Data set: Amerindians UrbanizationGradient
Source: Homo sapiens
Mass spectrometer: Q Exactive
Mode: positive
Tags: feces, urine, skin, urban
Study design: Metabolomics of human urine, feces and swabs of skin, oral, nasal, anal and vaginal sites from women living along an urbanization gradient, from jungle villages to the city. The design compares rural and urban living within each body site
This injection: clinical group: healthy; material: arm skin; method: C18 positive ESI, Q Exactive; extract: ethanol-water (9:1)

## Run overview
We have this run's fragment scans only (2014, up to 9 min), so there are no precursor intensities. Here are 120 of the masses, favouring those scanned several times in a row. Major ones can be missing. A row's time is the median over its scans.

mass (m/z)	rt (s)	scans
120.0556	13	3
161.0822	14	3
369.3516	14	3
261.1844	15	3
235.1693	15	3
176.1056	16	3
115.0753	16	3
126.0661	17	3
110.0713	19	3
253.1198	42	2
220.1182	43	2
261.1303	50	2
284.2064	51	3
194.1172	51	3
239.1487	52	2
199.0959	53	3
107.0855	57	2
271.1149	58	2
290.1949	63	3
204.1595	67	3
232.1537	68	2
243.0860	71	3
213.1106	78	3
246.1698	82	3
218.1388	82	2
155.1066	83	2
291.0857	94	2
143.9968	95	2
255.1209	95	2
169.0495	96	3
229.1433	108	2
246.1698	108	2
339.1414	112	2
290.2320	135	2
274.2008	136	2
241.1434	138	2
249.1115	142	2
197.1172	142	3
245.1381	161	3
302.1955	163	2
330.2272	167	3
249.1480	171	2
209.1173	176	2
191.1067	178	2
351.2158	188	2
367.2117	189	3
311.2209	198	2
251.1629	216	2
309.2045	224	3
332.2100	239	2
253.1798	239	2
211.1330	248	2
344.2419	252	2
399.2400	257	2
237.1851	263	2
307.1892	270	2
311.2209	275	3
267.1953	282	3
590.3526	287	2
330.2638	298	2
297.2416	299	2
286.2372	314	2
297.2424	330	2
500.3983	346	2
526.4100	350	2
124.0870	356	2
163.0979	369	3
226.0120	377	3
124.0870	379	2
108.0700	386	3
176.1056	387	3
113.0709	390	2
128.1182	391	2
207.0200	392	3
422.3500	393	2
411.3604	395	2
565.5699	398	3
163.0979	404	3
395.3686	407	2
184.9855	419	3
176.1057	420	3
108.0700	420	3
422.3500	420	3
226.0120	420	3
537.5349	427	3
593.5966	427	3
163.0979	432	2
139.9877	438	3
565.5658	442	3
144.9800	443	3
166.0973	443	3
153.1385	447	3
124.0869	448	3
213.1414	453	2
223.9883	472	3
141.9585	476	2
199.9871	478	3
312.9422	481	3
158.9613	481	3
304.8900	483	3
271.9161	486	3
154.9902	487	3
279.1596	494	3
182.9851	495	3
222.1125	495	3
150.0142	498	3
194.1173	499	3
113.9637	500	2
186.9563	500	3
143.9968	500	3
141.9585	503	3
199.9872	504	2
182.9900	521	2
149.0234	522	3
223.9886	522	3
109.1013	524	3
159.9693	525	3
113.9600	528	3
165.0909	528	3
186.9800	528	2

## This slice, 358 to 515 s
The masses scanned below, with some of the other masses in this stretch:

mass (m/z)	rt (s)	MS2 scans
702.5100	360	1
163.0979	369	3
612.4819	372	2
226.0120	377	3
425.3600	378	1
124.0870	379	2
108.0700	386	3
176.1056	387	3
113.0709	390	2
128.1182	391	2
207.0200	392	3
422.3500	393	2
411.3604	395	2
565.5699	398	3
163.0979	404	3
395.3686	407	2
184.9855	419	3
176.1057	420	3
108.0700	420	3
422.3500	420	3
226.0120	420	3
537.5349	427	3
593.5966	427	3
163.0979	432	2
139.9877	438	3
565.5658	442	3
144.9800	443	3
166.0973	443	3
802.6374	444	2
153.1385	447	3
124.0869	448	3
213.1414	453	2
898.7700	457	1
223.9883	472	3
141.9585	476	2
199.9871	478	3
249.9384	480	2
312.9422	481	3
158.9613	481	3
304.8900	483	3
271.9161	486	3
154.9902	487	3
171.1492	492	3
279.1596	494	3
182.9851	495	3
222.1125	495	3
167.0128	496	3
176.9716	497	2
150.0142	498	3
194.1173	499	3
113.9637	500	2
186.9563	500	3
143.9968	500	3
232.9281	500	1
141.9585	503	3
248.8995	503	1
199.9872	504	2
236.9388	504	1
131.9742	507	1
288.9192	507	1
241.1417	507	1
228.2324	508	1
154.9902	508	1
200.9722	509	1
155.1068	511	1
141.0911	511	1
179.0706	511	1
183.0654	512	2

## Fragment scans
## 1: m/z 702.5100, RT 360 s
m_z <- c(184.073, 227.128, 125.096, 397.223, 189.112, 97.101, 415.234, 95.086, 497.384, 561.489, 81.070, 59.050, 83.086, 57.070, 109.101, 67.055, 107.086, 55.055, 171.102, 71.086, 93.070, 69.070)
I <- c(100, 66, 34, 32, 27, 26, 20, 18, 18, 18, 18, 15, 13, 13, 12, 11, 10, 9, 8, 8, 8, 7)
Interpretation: Precursor ion composition C38H73NO8P+; no structure assigned.
Peak formulas, by exact mass:
55.055 C4H7+
57.070 C4H9+
59.050 C3H7O+
67.055 C5H7+
69.070 C5H9+
71.086 C5H11+
81.070 C6H9+
83.086 C6H11+
93.070 C7H9+
95.086 C7H11+
97.101 C7H13+
107.086 C8H11+
109.101 C8H13+
171.102 C9H15O3+
184.073 C5H15NO4P+
189.112 C9H17O4+
227.128 C12H19O4+
561.489 C36H65O4+

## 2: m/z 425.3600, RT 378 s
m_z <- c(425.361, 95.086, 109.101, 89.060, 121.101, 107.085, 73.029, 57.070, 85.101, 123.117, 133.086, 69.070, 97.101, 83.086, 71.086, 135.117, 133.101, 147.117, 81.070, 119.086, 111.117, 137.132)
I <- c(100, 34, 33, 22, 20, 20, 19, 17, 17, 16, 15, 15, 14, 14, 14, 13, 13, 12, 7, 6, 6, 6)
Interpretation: C24H50NaO4+; most likely C24H50O4 as [M+Na]+. No structure assigned.
Peak formulas, by exact mass:
57.070 C4H9+
69.070 C5H9+
71.086 C5H11+
73.029 C3H5O2+
81.070 C6H9+
83.086 C6H11+
85.101 C6H13+
95.086 C7H11+
97.101 C7H13+
107.085 C8H11+
109.101 C8H13+
111.117 C8H15+
119.086 C9H11+
123.117 C9H15+
135.117 C10H15+
137.132 C10H17+
147.117 C11H15+
425.361 C24H50NaO4+ (precursor)

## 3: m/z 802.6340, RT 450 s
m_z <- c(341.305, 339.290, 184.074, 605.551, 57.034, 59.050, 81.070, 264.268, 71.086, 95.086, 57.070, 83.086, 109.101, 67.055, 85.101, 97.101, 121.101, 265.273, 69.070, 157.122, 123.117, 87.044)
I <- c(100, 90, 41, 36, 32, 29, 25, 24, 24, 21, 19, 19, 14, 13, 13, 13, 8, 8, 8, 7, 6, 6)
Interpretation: Fragments with one fitting formula: 123.117 C9H15+, 109.101 C8H13+, 97.101 C7H13+, 95.086 C7H11+, 87.044 C4H7O2+, 85.101 C6H13+, 83.086 C6H11+, 81.070 C6H9+, 71.086 C5H11+, 69.070 C5H9+, 67.055 C5H7+, 59.050 C3H7O+, 57.070 C4H9+, 57.034 C3H5O+.

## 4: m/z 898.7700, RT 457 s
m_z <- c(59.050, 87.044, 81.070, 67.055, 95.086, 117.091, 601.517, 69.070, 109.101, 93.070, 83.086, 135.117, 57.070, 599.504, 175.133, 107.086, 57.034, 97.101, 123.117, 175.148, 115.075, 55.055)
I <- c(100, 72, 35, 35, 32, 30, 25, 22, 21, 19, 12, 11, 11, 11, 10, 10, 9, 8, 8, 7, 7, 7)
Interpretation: Fragments with one fitting formula: 135.117 C10H15+, 123.117 C9H15+, 109.101 C8H13+, 107.086 C8H11+, 97.101 C7H13+, 95.086 C7H11+, 93.070 C7H9+, 87.044 C4H7O2+, 83.086 C6H11+, 81.070 C6H9+, 69.070 C5H9+, 67.055 C5H7+, 59.050 C3H7O+, 57.070 C4H9+, 57.034 C3H5O+, 55.055 C4H7+.

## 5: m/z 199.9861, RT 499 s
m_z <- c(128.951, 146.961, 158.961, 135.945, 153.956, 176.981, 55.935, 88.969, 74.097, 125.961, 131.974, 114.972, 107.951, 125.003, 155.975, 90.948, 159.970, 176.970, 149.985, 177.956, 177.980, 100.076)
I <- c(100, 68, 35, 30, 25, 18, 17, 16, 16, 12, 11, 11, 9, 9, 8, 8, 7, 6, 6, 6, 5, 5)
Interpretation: Likely inorganic or metal-containing ion.

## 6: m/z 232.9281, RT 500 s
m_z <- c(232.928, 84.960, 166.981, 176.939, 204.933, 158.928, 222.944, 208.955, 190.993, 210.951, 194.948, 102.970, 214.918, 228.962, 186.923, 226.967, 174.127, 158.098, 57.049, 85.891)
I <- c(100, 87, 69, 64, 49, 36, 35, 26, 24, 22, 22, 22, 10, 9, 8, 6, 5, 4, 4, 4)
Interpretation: Likely inorganic or metal-containing ion.

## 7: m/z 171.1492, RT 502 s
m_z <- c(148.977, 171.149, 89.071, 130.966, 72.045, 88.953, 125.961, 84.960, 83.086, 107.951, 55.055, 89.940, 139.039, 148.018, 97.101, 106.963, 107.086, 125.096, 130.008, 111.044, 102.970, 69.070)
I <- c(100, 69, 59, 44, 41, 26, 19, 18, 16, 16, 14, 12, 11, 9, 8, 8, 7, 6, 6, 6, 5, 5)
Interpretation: Best ion formula, uncertain: C9H19N2O+. Some main peaks are unassigned, so the spectrum may be mixed.

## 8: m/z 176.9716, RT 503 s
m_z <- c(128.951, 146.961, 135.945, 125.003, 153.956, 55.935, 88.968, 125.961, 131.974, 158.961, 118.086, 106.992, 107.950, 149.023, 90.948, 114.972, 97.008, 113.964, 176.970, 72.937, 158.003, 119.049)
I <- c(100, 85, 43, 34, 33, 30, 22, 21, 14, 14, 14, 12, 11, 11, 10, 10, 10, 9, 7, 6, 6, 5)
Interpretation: Likely inorganic or metal-containing ion.

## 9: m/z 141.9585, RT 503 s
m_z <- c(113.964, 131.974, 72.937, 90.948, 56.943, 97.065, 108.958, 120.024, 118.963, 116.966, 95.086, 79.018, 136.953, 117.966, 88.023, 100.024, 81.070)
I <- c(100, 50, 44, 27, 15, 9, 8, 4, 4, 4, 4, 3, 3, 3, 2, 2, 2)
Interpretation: Likely inorganic or metal-containing ion.

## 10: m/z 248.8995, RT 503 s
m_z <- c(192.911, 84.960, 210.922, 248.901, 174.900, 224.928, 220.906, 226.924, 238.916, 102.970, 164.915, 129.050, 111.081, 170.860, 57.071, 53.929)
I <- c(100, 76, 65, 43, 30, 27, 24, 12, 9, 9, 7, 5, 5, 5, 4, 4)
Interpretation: Likely inorganic or metal-containing ion.

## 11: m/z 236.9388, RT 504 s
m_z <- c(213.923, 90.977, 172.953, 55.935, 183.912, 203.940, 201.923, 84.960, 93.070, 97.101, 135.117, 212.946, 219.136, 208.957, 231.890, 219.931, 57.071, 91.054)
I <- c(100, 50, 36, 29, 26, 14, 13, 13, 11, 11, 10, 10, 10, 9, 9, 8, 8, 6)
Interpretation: Likely inorganic or metal-containing ion.

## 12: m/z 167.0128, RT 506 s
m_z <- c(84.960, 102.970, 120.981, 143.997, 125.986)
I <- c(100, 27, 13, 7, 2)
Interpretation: Likely inorganic or metal-containing ion.

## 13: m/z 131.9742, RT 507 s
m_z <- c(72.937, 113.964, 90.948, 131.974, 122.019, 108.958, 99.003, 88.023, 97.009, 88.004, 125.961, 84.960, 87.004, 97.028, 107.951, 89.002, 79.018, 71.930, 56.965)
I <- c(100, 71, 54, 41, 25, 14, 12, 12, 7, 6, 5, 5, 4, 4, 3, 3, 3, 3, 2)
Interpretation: Likely iron adduct ion: FeC2H6NO2+.

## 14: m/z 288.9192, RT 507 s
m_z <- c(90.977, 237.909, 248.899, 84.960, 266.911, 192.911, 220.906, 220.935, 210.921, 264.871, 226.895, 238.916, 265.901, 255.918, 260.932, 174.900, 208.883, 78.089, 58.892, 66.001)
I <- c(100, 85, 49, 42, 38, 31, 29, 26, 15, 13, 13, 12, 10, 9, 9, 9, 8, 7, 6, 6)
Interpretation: Likely inorganic or metal-containing ion.

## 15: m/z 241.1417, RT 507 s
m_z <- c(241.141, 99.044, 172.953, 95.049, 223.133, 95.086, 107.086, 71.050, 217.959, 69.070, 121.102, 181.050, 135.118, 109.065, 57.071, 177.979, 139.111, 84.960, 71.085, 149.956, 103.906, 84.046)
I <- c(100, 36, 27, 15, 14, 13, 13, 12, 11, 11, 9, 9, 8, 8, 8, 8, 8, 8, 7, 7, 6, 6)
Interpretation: Fragments with one fitting formula: 95.049 C6H7O+, 71.085 C5H11+, 71.050 C4H7O+, 69.070 C5H9+, 57.071 C4H9+.

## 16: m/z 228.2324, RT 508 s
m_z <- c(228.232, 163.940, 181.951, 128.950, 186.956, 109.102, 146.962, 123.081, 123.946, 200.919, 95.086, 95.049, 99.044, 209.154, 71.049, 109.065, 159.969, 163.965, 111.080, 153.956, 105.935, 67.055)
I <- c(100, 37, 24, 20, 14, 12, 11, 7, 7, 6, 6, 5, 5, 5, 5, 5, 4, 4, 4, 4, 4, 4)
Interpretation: Ion formula C14H30NO+; adduct and structure open. This scan alone may not settle the call.

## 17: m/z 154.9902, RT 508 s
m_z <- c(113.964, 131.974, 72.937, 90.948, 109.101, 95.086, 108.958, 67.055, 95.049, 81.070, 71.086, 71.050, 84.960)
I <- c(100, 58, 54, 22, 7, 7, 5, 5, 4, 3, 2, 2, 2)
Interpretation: Likely inorganic or metal-containing ion.

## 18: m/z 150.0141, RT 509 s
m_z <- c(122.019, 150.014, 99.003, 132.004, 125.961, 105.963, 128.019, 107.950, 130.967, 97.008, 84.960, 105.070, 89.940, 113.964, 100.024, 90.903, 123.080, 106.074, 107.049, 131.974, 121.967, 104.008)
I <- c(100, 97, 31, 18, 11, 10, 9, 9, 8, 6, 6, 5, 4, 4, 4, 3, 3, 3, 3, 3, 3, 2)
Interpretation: Mass differences fit H2O to 132.004, CO to 122.019.

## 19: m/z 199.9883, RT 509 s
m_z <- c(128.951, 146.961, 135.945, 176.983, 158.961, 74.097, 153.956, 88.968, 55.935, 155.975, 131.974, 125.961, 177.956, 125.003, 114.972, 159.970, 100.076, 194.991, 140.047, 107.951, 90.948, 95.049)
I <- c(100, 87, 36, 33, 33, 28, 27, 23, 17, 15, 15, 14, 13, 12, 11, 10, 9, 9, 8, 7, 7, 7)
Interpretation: Likely inorganic or metal-containing ion.

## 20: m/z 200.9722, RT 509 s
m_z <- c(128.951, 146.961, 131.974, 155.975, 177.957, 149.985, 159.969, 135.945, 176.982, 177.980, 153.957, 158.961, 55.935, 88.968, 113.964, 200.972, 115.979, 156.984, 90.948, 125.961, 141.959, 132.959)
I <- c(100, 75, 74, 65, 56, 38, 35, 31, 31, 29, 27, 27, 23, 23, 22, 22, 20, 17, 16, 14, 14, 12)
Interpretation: Likely iron adduct ion: FeC5H7NO4+. This scan alone may not settle the call.

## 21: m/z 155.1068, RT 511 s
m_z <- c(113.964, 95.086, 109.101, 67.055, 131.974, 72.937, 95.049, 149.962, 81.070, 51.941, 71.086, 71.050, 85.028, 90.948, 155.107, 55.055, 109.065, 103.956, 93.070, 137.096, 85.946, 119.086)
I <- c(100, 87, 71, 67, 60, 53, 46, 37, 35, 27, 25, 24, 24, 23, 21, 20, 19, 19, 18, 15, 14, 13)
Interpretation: Ion formula C9H15O2+; adduct and structure open.
Peak formulas, by exact mass:
55.055 C4H7+
67.055 C5H7+ (C4H8O2 lost)
71.050 C4H7O+ (C5H8O lost)
71.086 C5H11+ (C4H4O2 lost)
81.070 C6H9+ (C3H6O2 lost)
85.028 C4H5O2+ (C5H10 lost)
93.070 C7H9+ (C2H6O2 lost)
95.049 C6H7O+ (C3H8O lost)
95.086 C7H11+ (C2H4O2 lost)
109.065 C7H9O+ (C2H6O lost)
109.101 C8H13+ (CH2O2 lost)
119.086 C9H11+ (2 H2O lost)
137.096 C9H13O+ (H2O lost)
155.107 C9H15O2+ (precursor)
Possible structures (probability):
5-pentyl-3H-furan-2-one, CCCCCC1=CCC(=O)O1 as [M+H]+ 0.05
4-oxononanoic acid, CCCCCC(=O)CCC(=O)O as [M+H-H2O]+ 0.05
something else 0.90

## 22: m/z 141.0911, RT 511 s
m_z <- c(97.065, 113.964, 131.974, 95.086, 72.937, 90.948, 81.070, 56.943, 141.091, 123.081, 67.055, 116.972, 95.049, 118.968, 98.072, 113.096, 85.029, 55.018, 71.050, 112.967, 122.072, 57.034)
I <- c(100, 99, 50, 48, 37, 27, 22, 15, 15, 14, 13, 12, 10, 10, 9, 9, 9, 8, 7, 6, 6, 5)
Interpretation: Ion formula C8H13O2+; adduct and structure open. Some main peaks are unassigned, so the spectrum may be mixed.

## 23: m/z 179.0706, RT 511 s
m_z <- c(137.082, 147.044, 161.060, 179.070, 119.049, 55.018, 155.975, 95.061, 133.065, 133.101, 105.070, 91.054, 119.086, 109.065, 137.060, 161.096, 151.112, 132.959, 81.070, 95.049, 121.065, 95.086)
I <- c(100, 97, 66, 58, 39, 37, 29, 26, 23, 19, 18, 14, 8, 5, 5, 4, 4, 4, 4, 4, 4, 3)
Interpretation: Ion formula C10H11O3+; adduct and structure open.
Peak formulas, by exact mass:
55.018 C3H3O+
81.070 C6H9+ (C4H2O3 lost)
91.054 C7H7+ (C3H4O3 lost)
105.070 C8H9+ (C2H2O3 lost)
109.065 C7H9O+ (C3H2O2 lost)
119.049 C8H7O+ (C2H4O2 lost)
133.065 C9H9O+ (CH2O2 lost)
137.060 C8H9O2+ (C2H2O lost)
147.044 C9H7O2+ (CH4O lost)
161.060 C10H9O2+ (H2O lost)
179.070 C10H11O3+ (precursor)

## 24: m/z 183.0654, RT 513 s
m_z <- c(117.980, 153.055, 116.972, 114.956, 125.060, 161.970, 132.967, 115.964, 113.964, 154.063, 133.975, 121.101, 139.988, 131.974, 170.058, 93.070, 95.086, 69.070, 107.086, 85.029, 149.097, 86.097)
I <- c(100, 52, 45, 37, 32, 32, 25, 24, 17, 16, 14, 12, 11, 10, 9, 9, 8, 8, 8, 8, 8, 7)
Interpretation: Ion formula C9H11O4+; adduct and structure open. This scan alone may not settle the call. Some main peaks are unassigned, so the spectrum may be mixed.

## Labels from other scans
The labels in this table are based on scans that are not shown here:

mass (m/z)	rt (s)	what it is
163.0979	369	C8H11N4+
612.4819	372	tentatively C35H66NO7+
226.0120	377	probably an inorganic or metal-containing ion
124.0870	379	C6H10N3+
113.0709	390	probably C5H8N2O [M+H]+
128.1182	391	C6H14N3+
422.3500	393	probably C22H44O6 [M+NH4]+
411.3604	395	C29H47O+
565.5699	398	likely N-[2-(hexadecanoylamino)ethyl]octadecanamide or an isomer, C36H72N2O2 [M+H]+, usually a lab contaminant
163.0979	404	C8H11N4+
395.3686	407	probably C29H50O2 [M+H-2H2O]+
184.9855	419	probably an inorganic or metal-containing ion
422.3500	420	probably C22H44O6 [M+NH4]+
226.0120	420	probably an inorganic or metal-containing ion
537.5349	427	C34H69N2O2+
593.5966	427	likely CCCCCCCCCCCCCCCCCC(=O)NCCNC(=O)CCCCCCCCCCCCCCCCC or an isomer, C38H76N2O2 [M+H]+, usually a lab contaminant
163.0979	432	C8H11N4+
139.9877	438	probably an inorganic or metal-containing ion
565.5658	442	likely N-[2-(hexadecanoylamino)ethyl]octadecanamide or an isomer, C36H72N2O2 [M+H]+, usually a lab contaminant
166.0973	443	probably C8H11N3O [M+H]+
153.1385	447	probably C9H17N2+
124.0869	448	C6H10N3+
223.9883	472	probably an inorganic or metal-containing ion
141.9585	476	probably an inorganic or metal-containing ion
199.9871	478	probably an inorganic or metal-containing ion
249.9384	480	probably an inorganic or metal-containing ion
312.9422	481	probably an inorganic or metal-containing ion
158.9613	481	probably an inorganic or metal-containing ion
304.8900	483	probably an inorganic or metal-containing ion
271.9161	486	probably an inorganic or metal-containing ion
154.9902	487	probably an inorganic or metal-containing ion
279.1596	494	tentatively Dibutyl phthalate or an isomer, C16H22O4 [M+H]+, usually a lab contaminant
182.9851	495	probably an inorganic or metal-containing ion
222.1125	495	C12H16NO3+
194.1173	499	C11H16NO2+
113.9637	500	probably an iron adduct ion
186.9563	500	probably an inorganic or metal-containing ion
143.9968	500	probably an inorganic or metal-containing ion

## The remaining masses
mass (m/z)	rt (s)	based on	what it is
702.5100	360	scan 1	C38H73NO8P+
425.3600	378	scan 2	probably C24H50O4 [M+Na]+
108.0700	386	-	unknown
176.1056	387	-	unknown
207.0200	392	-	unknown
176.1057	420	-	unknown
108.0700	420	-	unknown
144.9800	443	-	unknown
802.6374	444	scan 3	unknown
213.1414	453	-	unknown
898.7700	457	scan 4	unknown
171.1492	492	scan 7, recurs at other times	tentatively C9H19N2O+ (the spectrum may be mixed) (perhaps background, or a peak's tail)
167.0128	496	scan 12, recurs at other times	probably an inorganic or metal-containing ion (perhaps background, or a peak's tail)
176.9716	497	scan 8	probably an inorganic or metal-containing ion
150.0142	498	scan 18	unknown
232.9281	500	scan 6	probably an inorganic or metal-containing ion
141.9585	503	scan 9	probably an inorganic or metal-containing ion
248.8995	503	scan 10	probably an inorganic or metal-containing ion
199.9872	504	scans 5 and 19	probably an inorganic or metal-containing ion
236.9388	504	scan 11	probably an inorganic or metal-containing ion
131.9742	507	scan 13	probably an iron adduct ion
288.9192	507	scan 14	probably an inorganic or metal-containing ion
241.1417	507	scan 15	unknown
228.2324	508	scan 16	probably C14H30NO+
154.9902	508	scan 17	probably an inorganic or metal-containing ion
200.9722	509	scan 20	probably an iron adduct ion
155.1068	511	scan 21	C9H15O2+
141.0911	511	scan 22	probably C8H13O2+ (the spectrum may be mixed)
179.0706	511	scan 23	C10H11O3+
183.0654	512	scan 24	probably C9H11O4+ (the spectrum may be mixed)